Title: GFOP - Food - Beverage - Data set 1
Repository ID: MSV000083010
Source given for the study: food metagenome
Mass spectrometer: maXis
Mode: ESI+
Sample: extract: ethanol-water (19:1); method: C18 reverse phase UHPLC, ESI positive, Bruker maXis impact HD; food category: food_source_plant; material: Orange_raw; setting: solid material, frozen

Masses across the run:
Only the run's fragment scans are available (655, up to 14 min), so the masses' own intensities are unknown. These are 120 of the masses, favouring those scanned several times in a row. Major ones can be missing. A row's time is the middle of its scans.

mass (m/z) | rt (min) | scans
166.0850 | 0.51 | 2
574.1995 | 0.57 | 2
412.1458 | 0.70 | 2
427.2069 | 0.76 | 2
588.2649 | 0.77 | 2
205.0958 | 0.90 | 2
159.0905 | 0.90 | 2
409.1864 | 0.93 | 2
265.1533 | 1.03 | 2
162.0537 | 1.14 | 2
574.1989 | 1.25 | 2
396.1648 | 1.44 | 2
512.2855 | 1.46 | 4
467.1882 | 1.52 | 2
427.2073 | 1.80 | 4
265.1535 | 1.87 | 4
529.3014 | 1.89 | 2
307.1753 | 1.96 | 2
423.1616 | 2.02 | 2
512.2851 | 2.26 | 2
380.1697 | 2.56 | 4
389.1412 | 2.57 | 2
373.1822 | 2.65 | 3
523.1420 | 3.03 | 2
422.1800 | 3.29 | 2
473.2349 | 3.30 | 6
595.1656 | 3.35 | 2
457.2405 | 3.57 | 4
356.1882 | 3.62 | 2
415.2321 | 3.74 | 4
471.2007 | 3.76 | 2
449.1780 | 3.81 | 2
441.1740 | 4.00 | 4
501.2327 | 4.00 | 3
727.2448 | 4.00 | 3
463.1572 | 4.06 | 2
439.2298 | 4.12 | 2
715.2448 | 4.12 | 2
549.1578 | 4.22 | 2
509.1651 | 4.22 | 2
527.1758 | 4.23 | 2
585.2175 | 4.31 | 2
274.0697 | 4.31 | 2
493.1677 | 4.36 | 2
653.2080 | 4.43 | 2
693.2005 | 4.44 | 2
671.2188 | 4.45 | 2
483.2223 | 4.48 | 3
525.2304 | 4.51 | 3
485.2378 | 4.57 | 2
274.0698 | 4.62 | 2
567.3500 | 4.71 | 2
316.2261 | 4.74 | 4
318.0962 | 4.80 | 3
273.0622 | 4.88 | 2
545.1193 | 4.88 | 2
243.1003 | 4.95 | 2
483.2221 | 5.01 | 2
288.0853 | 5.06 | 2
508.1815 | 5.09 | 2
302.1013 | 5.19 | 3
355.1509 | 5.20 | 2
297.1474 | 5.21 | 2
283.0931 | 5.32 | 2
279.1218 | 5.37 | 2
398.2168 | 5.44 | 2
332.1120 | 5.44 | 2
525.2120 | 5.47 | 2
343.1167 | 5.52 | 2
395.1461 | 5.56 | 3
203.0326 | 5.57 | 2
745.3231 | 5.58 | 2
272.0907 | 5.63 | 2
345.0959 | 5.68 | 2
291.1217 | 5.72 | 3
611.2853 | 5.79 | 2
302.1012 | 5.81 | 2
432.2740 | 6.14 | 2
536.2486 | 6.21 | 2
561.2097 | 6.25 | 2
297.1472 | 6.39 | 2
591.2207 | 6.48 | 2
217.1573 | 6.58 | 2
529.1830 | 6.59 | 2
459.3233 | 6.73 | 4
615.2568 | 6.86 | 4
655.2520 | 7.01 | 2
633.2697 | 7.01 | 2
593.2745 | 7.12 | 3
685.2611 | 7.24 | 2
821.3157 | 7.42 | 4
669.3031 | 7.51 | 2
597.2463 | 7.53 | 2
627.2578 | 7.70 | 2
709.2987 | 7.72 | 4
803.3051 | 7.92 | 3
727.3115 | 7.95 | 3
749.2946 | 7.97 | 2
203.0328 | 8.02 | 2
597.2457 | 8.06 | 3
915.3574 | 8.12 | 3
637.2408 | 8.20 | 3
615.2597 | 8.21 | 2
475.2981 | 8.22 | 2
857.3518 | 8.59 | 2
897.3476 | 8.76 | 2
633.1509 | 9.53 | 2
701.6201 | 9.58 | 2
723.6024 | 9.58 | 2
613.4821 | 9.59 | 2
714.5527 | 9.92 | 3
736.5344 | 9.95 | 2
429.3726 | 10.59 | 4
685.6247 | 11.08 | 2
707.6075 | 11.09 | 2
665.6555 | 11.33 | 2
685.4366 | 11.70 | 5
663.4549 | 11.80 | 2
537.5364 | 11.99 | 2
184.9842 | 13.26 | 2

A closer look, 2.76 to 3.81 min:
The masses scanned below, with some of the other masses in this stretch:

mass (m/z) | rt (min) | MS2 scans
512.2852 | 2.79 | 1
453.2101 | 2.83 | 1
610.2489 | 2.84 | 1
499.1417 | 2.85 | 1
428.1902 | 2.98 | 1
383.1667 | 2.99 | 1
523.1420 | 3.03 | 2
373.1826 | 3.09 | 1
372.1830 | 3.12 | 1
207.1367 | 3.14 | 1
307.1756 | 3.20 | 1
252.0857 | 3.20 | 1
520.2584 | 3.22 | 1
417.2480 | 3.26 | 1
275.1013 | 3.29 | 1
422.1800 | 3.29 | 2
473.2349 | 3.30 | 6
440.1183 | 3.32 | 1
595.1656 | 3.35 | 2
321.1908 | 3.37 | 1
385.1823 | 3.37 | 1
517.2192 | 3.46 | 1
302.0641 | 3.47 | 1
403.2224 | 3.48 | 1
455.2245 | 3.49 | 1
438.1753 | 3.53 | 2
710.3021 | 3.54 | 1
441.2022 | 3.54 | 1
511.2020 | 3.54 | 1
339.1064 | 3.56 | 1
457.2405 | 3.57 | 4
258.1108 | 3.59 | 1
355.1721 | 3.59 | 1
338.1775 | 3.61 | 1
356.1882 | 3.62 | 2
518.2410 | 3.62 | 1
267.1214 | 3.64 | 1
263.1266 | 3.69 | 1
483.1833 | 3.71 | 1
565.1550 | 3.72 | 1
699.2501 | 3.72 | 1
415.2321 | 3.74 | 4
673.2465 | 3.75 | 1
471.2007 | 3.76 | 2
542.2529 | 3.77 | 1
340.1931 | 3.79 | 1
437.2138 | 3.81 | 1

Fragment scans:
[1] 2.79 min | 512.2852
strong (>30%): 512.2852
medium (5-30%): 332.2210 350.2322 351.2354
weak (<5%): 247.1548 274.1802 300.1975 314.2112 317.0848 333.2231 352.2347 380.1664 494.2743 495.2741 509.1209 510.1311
C26H42NO9+; most likely C26H41NO9 as [M+H]+. No structure assigned. Confidence 0.79.
Assigned peaks: m/z 274.1802 C17H24NO2+; m/z 317.0848 C13H17O9+ (C13H25N lost); m/z 332.2210 C20H30NO3+ (C6H12O6 lost); m/z 350.2322 C20H32NO4+ (C6H10O5 lost); m/z 380.1664 C19H26NO7+ (C7H16O2 lost); m/z 494.2743 C26H40NO8+ (H2O lost); m/z 512.2852 precursor

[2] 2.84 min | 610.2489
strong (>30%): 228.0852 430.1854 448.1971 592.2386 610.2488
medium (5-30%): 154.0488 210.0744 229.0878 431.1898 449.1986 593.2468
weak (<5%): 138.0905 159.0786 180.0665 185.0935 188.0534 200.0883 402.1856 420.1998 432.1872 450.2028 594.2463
C29H40NO13+; most likely C29H39NO13 as [M+H]+. No structure assigned. Confidence 0.71.
Assigned peaks: m/z 154.0488 C7H8NO3+; m/z 210.0744 C10H12NO4+; m/z 228.0852 C10H14NO5+; m/z 420.1998 C22H30NO7+ (C7H10O6 lost); m/z 430.1854 C23H28NO7+ (C6H12O6 lost); m/z 592.2386 C29H38NO12+ (H2O lost); m/z 610.2488 precursor

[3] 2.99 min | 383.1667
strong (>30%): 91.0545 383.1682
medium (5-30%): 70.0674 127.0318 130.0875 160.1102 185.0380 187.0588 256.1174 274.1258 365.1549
Precursor loses H2O to 365.1549. Low-mass fragments fit 91.0545 C7H7+.

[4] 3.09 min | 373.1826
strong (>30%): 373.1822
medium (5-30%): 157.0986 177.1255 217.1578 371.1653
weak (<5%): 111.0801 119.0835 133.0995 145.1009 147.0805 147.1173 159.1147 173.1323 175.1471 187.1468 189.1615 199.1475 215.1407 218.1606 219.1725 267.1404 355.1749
Candidate ion formulas, none certain: C18H29O8+ 0.77; C16H30NaO8+ 0.19. If right, neutral C18H28O8, [M+H]+. Under C18H29O8+: assigned ions: 355.1749 C18H27O7+, 267.1404 C11H23O7+, 219.1725 C15H23O+, 217.1578 C15H21O+, 215.1407 C15H19O+, 199.1475 C15H19+, 189.1615 C14H21+, 187.1468 C14H19+, 177.1255 C12H17O+, 175.1471 C13H19+, 173.1323 C13H17+, 159.1147 C12H15+, 147.0805 C10H11O+, 145.1009 C11H13+, 133.0995 C10H13+, 119.0835 C9H11+, 111.0801 C7H11O+.

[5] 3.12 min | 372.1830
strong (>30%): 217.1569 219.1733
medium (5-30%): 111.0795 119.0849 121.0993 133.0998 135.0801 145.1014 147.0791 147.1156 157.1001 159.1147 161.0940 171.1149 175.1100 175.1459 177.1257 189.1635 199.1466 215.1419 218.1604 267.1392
Tentative composition C18H30NO5S+. Confidence 0.54.
Assigned peaks: m/z 111.0795 C7H11O+; m/z 119.0849 C9H11+; m/z 121.0993 C9H13+; m/z 133.0998 C10H13+; m/z 135.0801 C9H11O+; m/z 145.1014 C11H13+; m/z 147.0791 C10H11O+; m/z 147.1156 C11H15+; m/z 157.1001 C12H13+; m/z 159.1147 C12H15+; m/z 161.0940 C11H13O+; m/z 171.1149 C13H15+; m/z 175.1100 C12H15O+ (C6H15NO4S lost); m/z 175.1459 C13H19+ (C5H11NO5S lost); m/z 177.1257 C12H17O+ (C6H13NO4S lost); m/z 189.1635 C14H21+ (C4H9NO5S lost); m/z 199.1466 C15H19+; m/z 215.1419 C15H19O+; m/z 217.1569 C15H21O+ (C3H9NO4S lost); m/z 219.1733 C15H23O+ (C3H7NO4S lost); m/z 267.1392 C15H23O2S+ (C3H7NO3 lost)

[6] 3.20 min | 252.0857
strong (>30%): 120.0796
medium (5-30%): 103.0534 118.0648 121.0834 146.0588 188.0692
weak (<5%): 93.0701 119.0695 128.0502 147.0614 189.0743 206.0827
Tentatively n-carboxyacetyl-d-phenylalanine, O=C(O)CC(=O)NC(Cc1ccccc1)C(=O)O (C12H13NO5, [M+H]+). Confidence 0.52.
Assigned peaks: m/z 103.0534 C8H7+ (C4H7NO5 lost); m/z 118.0648 C8H8N+ (C4H6O5 lost); m/z 120.0796 C8H10N+ (C4H4O5 lost); m/z 146.0588 C9H8NO+ (C3H6O4 lost); m/z 188.0692 C11H10NO2+ (CH2O2 + H2O lost)
Structure candidates for C12H13NO5 [M+H]+, most likely first: n-carboxyacetyl-d-phenylalanine, O=C(O)CC(=O)NC(Cc1ccccc1)C(=O)O (0.52); not listed (0.48)

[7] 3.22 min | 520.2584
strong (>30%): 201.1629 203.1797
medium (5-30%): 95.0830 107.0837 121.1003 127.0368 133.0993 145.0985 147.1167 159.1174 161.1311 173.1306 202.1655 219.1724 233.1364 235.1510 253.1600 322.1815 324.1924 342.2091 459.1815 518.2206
Tentative composition C24H42NO9S+. Confidence 0.70.
Assigned peaks: m/z 107.0837 C8H11+; m/z 121.1003 C9H13+; m/z 127.0368 C6H7O3+; m/z 133.0993 C10H13+; m/z 147.1167 C11H15+; m/z 161.1311 C12H17+; m/z 173.1306 C13H17+; m/z 201.1629 C15H21+; m/z 219.1724 C15H23O+; m/z 233.1364 C11H21O5+; m/z 253.1600 C15H25OS+; m/z 324.1924 C21H26NO2+

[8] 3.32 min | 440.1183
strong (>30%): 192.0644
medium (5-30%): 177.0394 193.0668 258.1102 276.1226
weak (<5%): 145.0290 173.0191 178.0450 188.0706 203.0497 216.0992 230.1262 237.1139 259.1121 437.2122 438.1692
C19H22NO11+; most likely C19H21NO11 as [M+H]+. No structure assigned. Confidence 0.82. Likely class: Organooxygen compounds.
Assigned peaks: m/z 177.0394 C6H9O6+; m/z 192.0644 C10H10NO3+; m/z 216.0992 C13H14NO2+; m/z 258.1102 C15H16NO3+ (C4H6O8 lost); m/z 276.1226 C15H18NO4+ (C4H4O7 lost)

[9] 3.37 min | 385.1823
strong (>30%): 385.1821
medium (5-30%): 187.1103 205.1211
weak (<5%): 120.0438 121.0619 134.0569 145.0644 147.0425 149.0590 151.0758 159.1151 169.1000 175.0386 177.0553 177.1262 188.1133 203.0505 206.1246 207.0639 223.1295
Precursor loses C6H10O5 to 223.1295, C6H12O6 to 205.1211. Low-mass fragments fit 169.1000 C13H13+.

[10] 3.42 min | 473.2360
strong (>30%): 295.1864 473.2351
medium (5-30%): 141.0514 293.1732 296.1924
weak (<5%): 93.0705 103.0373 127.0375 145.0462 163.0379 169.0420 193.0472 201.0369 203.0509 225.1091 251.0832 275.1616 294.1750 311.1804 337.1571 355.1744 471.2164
Tentative composition C21H38NaO10+. This ion alone may not settle the call. Confidence 0.66.
Assigned peaks: m/z 93.0705 C7H9+; m/z 103.0373 C4H7O3+; m/z 127.0375 C6H7O3+; m/z 141.0514 C5H10NaO3+; m/z 145.0462 C4H10NaO4+; m/z 163.0379 C9H7O3+; m/z 203.0509 C6H12NaO6+; m/z 275.1616 C15H24NaO3+ (C6H14O7 lost); m/z 311.1804 C15H28NaO5+ (C6H10O5 lost); m/z 337.1571 C16H26NaO6+ (C5H12O4 lost); m/z 355.1744 C18H27O7+; m/z 473.2351 precursor

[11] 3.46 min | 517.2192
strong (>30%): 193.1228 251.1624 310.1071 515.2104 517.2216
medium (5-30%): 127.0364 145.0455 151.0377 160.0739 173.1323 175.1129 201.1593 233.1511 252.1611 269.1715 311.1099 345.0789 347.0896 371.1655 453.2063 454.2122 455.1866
Tentative composition C22H38NaO12+. This scan alone may not settle the call.

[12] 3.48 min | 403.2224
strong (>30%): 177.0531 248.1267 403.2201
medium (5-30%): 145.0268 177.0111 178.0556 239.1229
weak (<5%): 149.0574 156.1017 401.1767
Tentative composition C22H31N2O5+. Confidence 0.51.
Assigned peaks: m/z 145.0268 C9H5O2+; m/z 149.0574 C9H9O2+; m/z 156.1017 C8H14NO2+; m/z 177.0531 C10H9O3+; m/z 248.1267 C14H18NO3+ (C8H13NO2 lost); m/z 403.2201 precursor

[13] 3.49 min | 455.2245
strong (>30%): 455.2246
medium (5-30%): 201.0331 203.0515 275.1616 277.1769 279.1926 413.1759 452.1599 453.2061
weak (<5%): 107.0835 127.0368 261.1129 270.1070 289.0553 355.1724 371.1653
C21H36NaO9+; most likely C21H36O9 as [M+Na]+. No structure assigned. Confidence 0.87.
Assigned peaks: m/z 203.0515 C6H12NaO6+; m/z 275.1616 C15H24NaO3+ (C6H12O6 lost); m/z 413.1759 C18H30NaO9+ (C3H6 lost); m/z 455.2246 precursor

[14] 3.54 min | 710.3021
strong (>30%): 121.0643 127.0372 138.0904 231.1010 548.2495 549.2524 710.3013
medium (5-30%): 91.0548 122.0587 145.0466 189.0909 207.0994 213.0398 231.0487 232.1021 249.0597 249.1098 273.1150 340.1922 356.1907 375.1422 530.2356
Precursor loses C6H10O5 to 548.2495, C6H12O6 to 530.2356. Low-mass fragments fit 91.0548 C7H7+.

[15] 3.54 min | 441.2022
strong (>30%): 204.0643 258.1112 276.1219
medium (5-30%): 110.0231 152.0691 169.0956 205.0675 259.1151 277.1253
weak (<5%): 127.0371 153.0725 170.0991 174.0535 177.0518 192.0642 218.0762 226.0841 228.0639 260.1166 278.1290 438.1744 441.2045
Tentative composition C24H29N2O6+. Confidence 0.53.
Assigned peaks: m/z 110.0231 C5H4NO2+; m/z 152.0691 C8H10NO2+; m/z 169.0956 C8H13N2O2+; m/z 204.0643 C11H10NO3+; m/z 226.0841 C14H12NO2+; m/z 258.1112 C15H16NO3+ (C9H13NO3 lost); m/z 276.1219 C15H18NO4+ (C9H11NO2 lost)

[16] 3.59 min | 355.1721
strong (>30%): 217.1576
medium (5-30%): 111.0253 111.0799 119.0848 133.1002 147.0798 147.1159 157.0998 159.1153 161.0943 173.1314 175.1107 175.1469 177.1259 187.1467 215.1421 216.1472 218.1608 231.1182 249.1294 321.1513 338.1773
C16H28NaO7+; most likely C16H28O7 as [M+Na]+. No structure assigned. This scan alone may not settle the call. Confidence 0.91.
Assigned peaks: m/z 111.0799 C7H11O+; m/z 119.0848 C9H11+; m/z 133.1002 C10H13+; m/z 147.0798 C10H11O+; m/z 147.1159 C11H15+; m/z 157.0998 C12H13+; m/z 159.1153 C12H15+; m/z 161.0943 C11H13O+; m/z 173.1314 C13H17+; m/z 175.1107 C12H15O+; m/z 175.1469 C13H19+; m/z 177.1259 C12H17O+; m/z 187.1467 C14H19+; m/z 215.1421 C15H19O+; m/z 217.1576 C15H21O+; m/z 231.1182 C9H20NaO5+ (C7H8O2 lost); m/z 249.1294 C11H21O6+ (C5H7NaO lost)

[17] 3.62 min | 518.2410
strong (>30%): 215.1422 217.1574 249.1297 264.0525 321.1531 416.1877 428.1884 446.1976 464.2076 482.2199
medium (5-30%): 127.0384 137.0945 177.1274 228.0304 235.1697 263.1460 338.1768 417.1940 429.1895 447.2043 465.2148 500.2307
Candidate ion formulas, none certain: C24H42NO7P2+ 0.45; C24H40NO9S+ 0.20. Precursor loses H2O to 500.2307, 2 H2O to 482.2199, 3 H2O to 464.2076, C6H12O6 to 338.1768.

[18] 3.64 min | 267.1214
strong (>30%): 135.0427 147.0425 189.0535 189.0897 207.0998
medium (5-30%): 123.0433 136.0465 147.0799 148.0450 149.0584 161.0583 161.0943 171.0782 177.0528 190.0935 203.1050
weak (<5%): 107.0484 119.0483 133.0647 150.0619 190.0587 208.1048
C14H19O5+; most likely C14H18O5 as [M+H]+. No structure assigned. Confidence 0.98. Likely class: Coumarans.
Assigned peaks: m/z 123.0433 C7H7O2+ (C7H12O3 lost); m/z 135.0427 C8H7O2+ (C6H12O3 lost); m/z 147.0425 C9H7O2+ (C5H12O3 lost); m/z 147.0799 C10H11O+ (C4H8O4 lost); m/z 149.0584 C9H9O2+ (C5H10O3 lost); m/z 161.0583 C10H9O2+ (C4H10O3 lost); m/z 161.0943 C11H13O+ (C3H6O4 lost); m/z 171.0782 C12H11O+; m/z 177.0528 C10H9O3+ (C4H10O2 lost); m/z 189.0535 C11H9O3+; m/z 189.0897 C12H13O2+ (C2H6O3 lost); m/z 203.1050 C13H15O2+ (CH2O2 + H2O lost); m/z 207.0998 C12H15O3+ (C2H4O2 lost)
Structure candidates for C14H18O5 [M+H]+, most likely first: CC(C)(O)C1Cc2c(ccc(CCC(=O)O)c2O)O1 (0.33); CC1(C)Oc2cc(O)c(CCC(=O)O)cc2CC1O (0.08); CC(C)(O)C1Cc2ccc(CCC(=O)O)c(O)c2O1 (0.05); CC(C)(O)C1Cc2cc(CCC(=O)O)c(O)cc2O1 (in silico) (0.04); not listed (0.50)

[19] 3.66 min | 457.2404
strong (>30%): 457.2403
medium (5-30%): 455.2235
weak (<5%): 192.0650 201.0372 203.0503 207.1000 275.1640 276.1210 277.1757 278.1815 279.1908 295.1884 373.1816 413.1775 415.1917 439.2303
C21H38NaO9+; most likely C21H38O9 as [M+Na]+. No structure assigned.

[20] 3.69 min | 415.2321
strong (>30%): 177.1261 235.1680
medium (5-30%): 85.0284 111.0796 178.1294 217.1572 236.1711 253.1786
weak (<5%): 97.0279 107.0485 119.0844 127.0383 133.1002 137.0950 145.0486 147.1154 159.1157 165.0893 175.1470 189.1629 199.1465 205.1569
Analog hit: a known compound | CC(=O)CCC1=C(C)C(OC2OC(CO)C(O)C(O)C2O)C(O)CC1(C)C | [M+H-H2O]+ | delta +44.0262 | +C2H4O. That gives C21H35O8+. Treat the relationship as a lead only.
Assigned peaks: m/z 85.0284 C4H5O2+; m/z 97.0279 C5H5O2+; m/z 111.0796 C7H11O+; m/z 119.0844 C9H11+; m/z 127.0383 C6H7O3+; m/z 133.1002 C10H13+; m/z 137.0950 C9H13O+; m/z 145.0486 C6H9O4+; m/z 147.1154 C11H15+; m/z 177.1261 C12H17O+; m/z 217.1572 C15H21O+ (C6H14O7 lost); m/z 235.1680 C15H23O2+ (C6H12O6 lost); m/z 253.1786 C15H25O3+ (C6H10O5 lost)

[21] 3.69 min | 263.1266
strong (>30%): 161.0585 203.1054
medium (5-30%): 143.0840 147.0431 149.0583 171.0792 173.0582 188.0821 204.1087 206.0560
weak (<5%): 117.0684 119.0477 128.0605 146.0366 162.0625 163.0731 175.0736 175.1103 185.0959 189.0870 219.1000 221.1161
Composition C15H19O4+; not identified further. Confidence 1.00.
Assigned peaks: m/z 143.0840 C11H11+ (C4H8O4 lost); m/z 147.0431 C9H7O2+ (C6H12O2 lost); m/z 149.0583 C9H9O2+ (C6H10O2 lost); m/z 161.0585 C10H9O2+ (C5H10O2 lost); m/z 171.0792 C12H11O+ (C3H8O3 lost); m/z 173.0582 C11H9O2+ (C4H10O2 lost); m/z 203.1054 C13H15O2+ (C2H4O2 lost)

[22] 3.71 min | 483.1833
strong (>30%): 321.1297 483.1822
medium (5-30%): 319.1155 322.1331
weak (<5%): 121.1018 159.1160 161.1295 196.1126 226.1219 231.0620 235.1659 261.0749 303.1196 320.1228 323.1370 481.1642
C21H32NaO11+; most likely C21H32O11 as [M+Na]+. No structure assigned. Confidence 0.98.
Assigned peaks: m/z 319.1155 C15H20NaO6+ (C6H12O5 lost); m/z 321.1297 C15H22NaO6+ (C6H10O5 lost); m/z 483.1822 precursor

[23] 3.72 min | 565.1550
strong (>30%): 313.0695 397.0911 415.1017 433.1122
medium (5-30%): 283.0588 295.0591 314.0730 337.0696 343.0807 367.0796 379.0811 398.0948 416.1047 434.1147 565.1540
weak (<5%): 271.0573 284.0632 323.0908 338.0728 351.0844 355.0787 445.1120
C26H29O14+; most likely C26H28O14 as [M+H]+. No structure assigned. Confidence 0.99. Likely class: Flavonoids.
Assigned peaks: m/z 283.0588 C16H11O5+; m/z 295.0591 C17H11O5+; m/z 313.0695 C17H13O6+; m/z 323.0908 C19H15O5+; m/z 337.0696 C19H13O6+; m/z 343.0807 C18H15O7+; m/z 351.0844 C20H15O6+; m/z 367.0796 C20H15O7+ (C6H14O7 lost); m/z 397.0911 C21H17O8+ (C5H12O6 lost); m/z 415.1017 C21H19O9+ (C5H10O5 lost); m/z 433.1122 C21H21O10+ (C5H8O4 lost); m/z 445.1120 C22H21O10+ (C4H8O4 lost); m/z 565.1540 precursor
Structure candidates for C26H28O14 [M+H]+, most likely first: Isovitexin 2''-O-arabinoside, O=c1cc(-c2ccc(O)cc2)oc2cc(O)c(C3OC(CO)C(O)C(O)C3OC3OCC(O)C(O)C3O)c(O)c12 (0.10); O=c1cc(-c2ccc(O)cc2)oc2c(C3OC(CO)C(O)C(O)C3OC3OCC(O)C(O)C3O)c(O)cc(O)c12 (0.06); O=c1cc(-c2ccc(O)cc2)oc2c(C3OC(CO)C(O)C(O)C3OC3OC(CO)C(O)C3O)c(O)cc(O)c12 (0.04); not listed (0.80)

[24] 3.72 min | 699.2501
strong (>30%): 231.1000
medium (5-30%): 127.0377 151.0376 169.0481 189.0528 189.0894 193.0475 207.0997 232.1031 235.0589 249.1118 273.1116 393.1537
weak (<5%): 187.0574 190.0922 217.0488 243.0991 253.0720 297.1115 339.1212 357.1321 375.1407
Tentative composition C32H43O17+. Confidence 0.54.
Assigned peaks: m/z 127.0377 C6H7O3+; m/z 151.0376 C8H7O3+; m/z 169.0481 C8H9O4+; m/z 189.0528 C11H9O3+; m/z 189.0894 C12H13O2+; m/z 193.0475 C10H9O4+; m/z 207.0997 C12H15O3+; m/z 217.0488 C12H9O4+; m/z 231.1000 C14H15O3+; m/z 235.0589 C12H11O5+; m/z 249.1118 C14H17O4+; m/z 273.1116 C16H17O4+; m/z 339.1212 C20H19O5+; m/z 393.1537 C20H25O8+

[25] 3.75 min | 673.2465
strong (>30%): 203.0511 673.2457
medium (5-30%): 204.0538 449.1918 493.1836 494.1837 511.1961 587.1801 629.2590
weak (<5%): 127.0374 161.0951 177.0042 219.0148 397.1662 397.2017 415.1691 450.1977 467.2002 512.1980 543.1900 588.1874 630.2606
[M+Na]+ of C32H42O14; a weak lead is CC1(C)OC2CC(=O)OCC23C1CC(=O)C1(C)C3CCC(C)(C(OC2OC(CO)C(O)C(O)C2O)c2ccoc2)C12OC2C(=O)O or something close to it. Confidence 0.54.
Assigned peaks: m/z 127.0374 C6H7O3+; m/z 161.0951 C11H13O+; m/z 203.0511 C6H12NaO6+; m/z 397.2017 C17H33O10+; m/z 673.2457 precursor

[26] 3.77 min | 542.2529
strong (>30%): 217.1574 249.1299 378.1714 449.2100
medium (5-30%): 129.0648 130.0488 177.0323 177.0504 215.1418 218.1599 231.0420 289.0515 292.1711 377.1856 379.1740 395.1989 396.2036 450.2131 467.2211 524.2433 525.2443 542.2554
C25H40N3O8S+; most likely C25H39N3O8S as [M+H]+. No structure assigned. Confidence 0.92. Likely class: Carboxylic acids and derivatives.
Assigned peaks: m/z 129.0648 C5H9N2O2+; m/z 130.0488 C5H8NO3+; m/z 177.0504 C5H9N2O5+; m/z 215.1418 C15H19O+; m/z 217.1574 C15H21O+; m/z 289.0515 C15H13O4S+; m/z 378.1714 C20H28NO4S+ (C5H12N2O4 lost); m/z 395.1989 C20H31N2O4S+ (C5H9NO4 lost); m/z 467.2211 C23H35N2O6S+ (C2H5NO2 lost); m/z 524.2433 C25H38N3O7S+ (H2O lost); m/z 542.2554 precursor

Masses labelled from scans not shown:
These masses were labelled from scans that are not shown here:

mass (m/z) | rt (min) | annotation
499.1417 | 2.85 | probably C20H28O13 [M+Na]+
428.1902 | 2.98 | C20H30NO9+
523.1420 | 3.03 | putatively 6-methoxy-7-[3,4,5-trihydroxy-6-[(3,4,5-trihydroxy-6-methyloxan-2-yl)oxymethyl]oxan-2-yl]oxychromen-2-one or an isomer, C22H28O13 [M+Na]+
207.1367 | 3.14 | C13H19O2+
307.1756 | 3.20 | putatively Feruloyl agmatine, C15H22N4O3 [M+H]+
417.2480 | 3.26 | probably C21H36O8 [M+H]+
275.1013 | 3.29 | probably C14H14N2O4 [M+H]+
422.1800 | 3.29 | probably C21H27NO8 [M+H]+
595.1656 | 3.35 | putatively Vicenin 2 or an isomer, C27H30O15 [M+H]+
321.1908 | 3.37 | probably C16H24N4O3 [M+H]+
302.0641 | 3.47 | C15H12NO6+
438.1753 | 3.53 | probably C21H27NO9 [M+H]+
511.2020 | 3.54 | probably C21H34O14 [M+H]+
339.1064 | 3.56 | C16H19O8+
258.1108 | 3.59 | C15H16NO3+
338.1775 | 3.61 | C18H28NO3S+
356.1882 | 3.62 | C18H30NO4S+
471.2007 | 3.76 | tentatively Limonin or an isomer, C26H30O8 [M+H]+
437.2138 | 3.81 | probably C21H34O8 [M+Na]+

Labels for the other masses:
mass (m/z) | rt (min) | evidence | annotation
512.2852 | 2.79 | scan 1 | probably C26H41NO9 [M+H]+
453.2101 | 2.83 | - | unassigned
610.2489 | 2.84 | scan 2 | probably C29H39NO13 [M+H]+
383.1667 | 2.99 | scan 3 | unassigned
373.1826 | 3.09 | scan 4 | unassigned
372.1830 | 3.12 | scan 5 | tentatively C18H30NO5S+
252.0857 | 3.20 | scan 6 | tentatively n-carboxyacetyl-d-phenylalanine, C12H13NO5 [M+H]+
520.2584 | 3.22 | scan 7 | tentatively C24H42NO9S+
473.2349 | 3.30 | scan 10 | tentatively C21H38NaO10+
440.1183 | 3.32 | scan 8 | probably C19H21NO11 [M+H]+
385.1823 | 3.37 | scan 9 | unassigned
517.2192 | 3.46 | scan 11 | tentatively C22H38NaO12+
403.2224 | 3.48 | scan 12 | tentatively C22H31N2O5+
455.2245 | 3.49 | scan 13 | probably C21H36O9 [M+Na]+
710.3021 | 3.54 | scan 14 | unassigned
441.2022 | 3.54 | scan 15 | tentatively C24H29N2O6+
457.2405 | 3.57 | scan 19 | probably C21H38O9 [M+Na]+
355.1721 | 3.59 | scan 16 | probably C16H28O7 [M+Na]+
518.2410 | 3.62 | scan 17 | unassigned
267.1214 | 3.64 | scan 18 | probably C14H18O5 [M+H]+
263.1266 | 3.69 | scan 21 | C15H19O4+
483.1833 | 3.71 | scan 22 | probably C21H32O11 [M+Na]+
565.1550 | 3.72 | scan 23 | probably C26H28O14 [M+H]+
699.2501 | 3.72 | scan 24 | tentatively C32H43O17+
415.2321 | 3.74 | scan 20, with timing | probably [M+H]+ of the molecule that gives 437.2138 (C21H34O8)
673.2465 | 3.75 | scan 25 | tentatively CC1(C)OC2CC(=O)OCC23C1CC(=O)C1(C)C3CCC(C)(C(OC2OC(CO)C(O)C(O)C2O)c2ccoc2)C12OC2C(=O)O or an isomer, C32H42O14 [M+Na]+
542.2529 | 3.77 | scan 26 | probably C25H39N3O8S [M+H]+
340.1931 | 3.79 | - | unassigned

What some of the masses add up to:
- At 3.81 min, 2 masses probably come from one molecule, C21H34O8: 437.2138 [M+Na]+ and 415.2321 [M+H]+.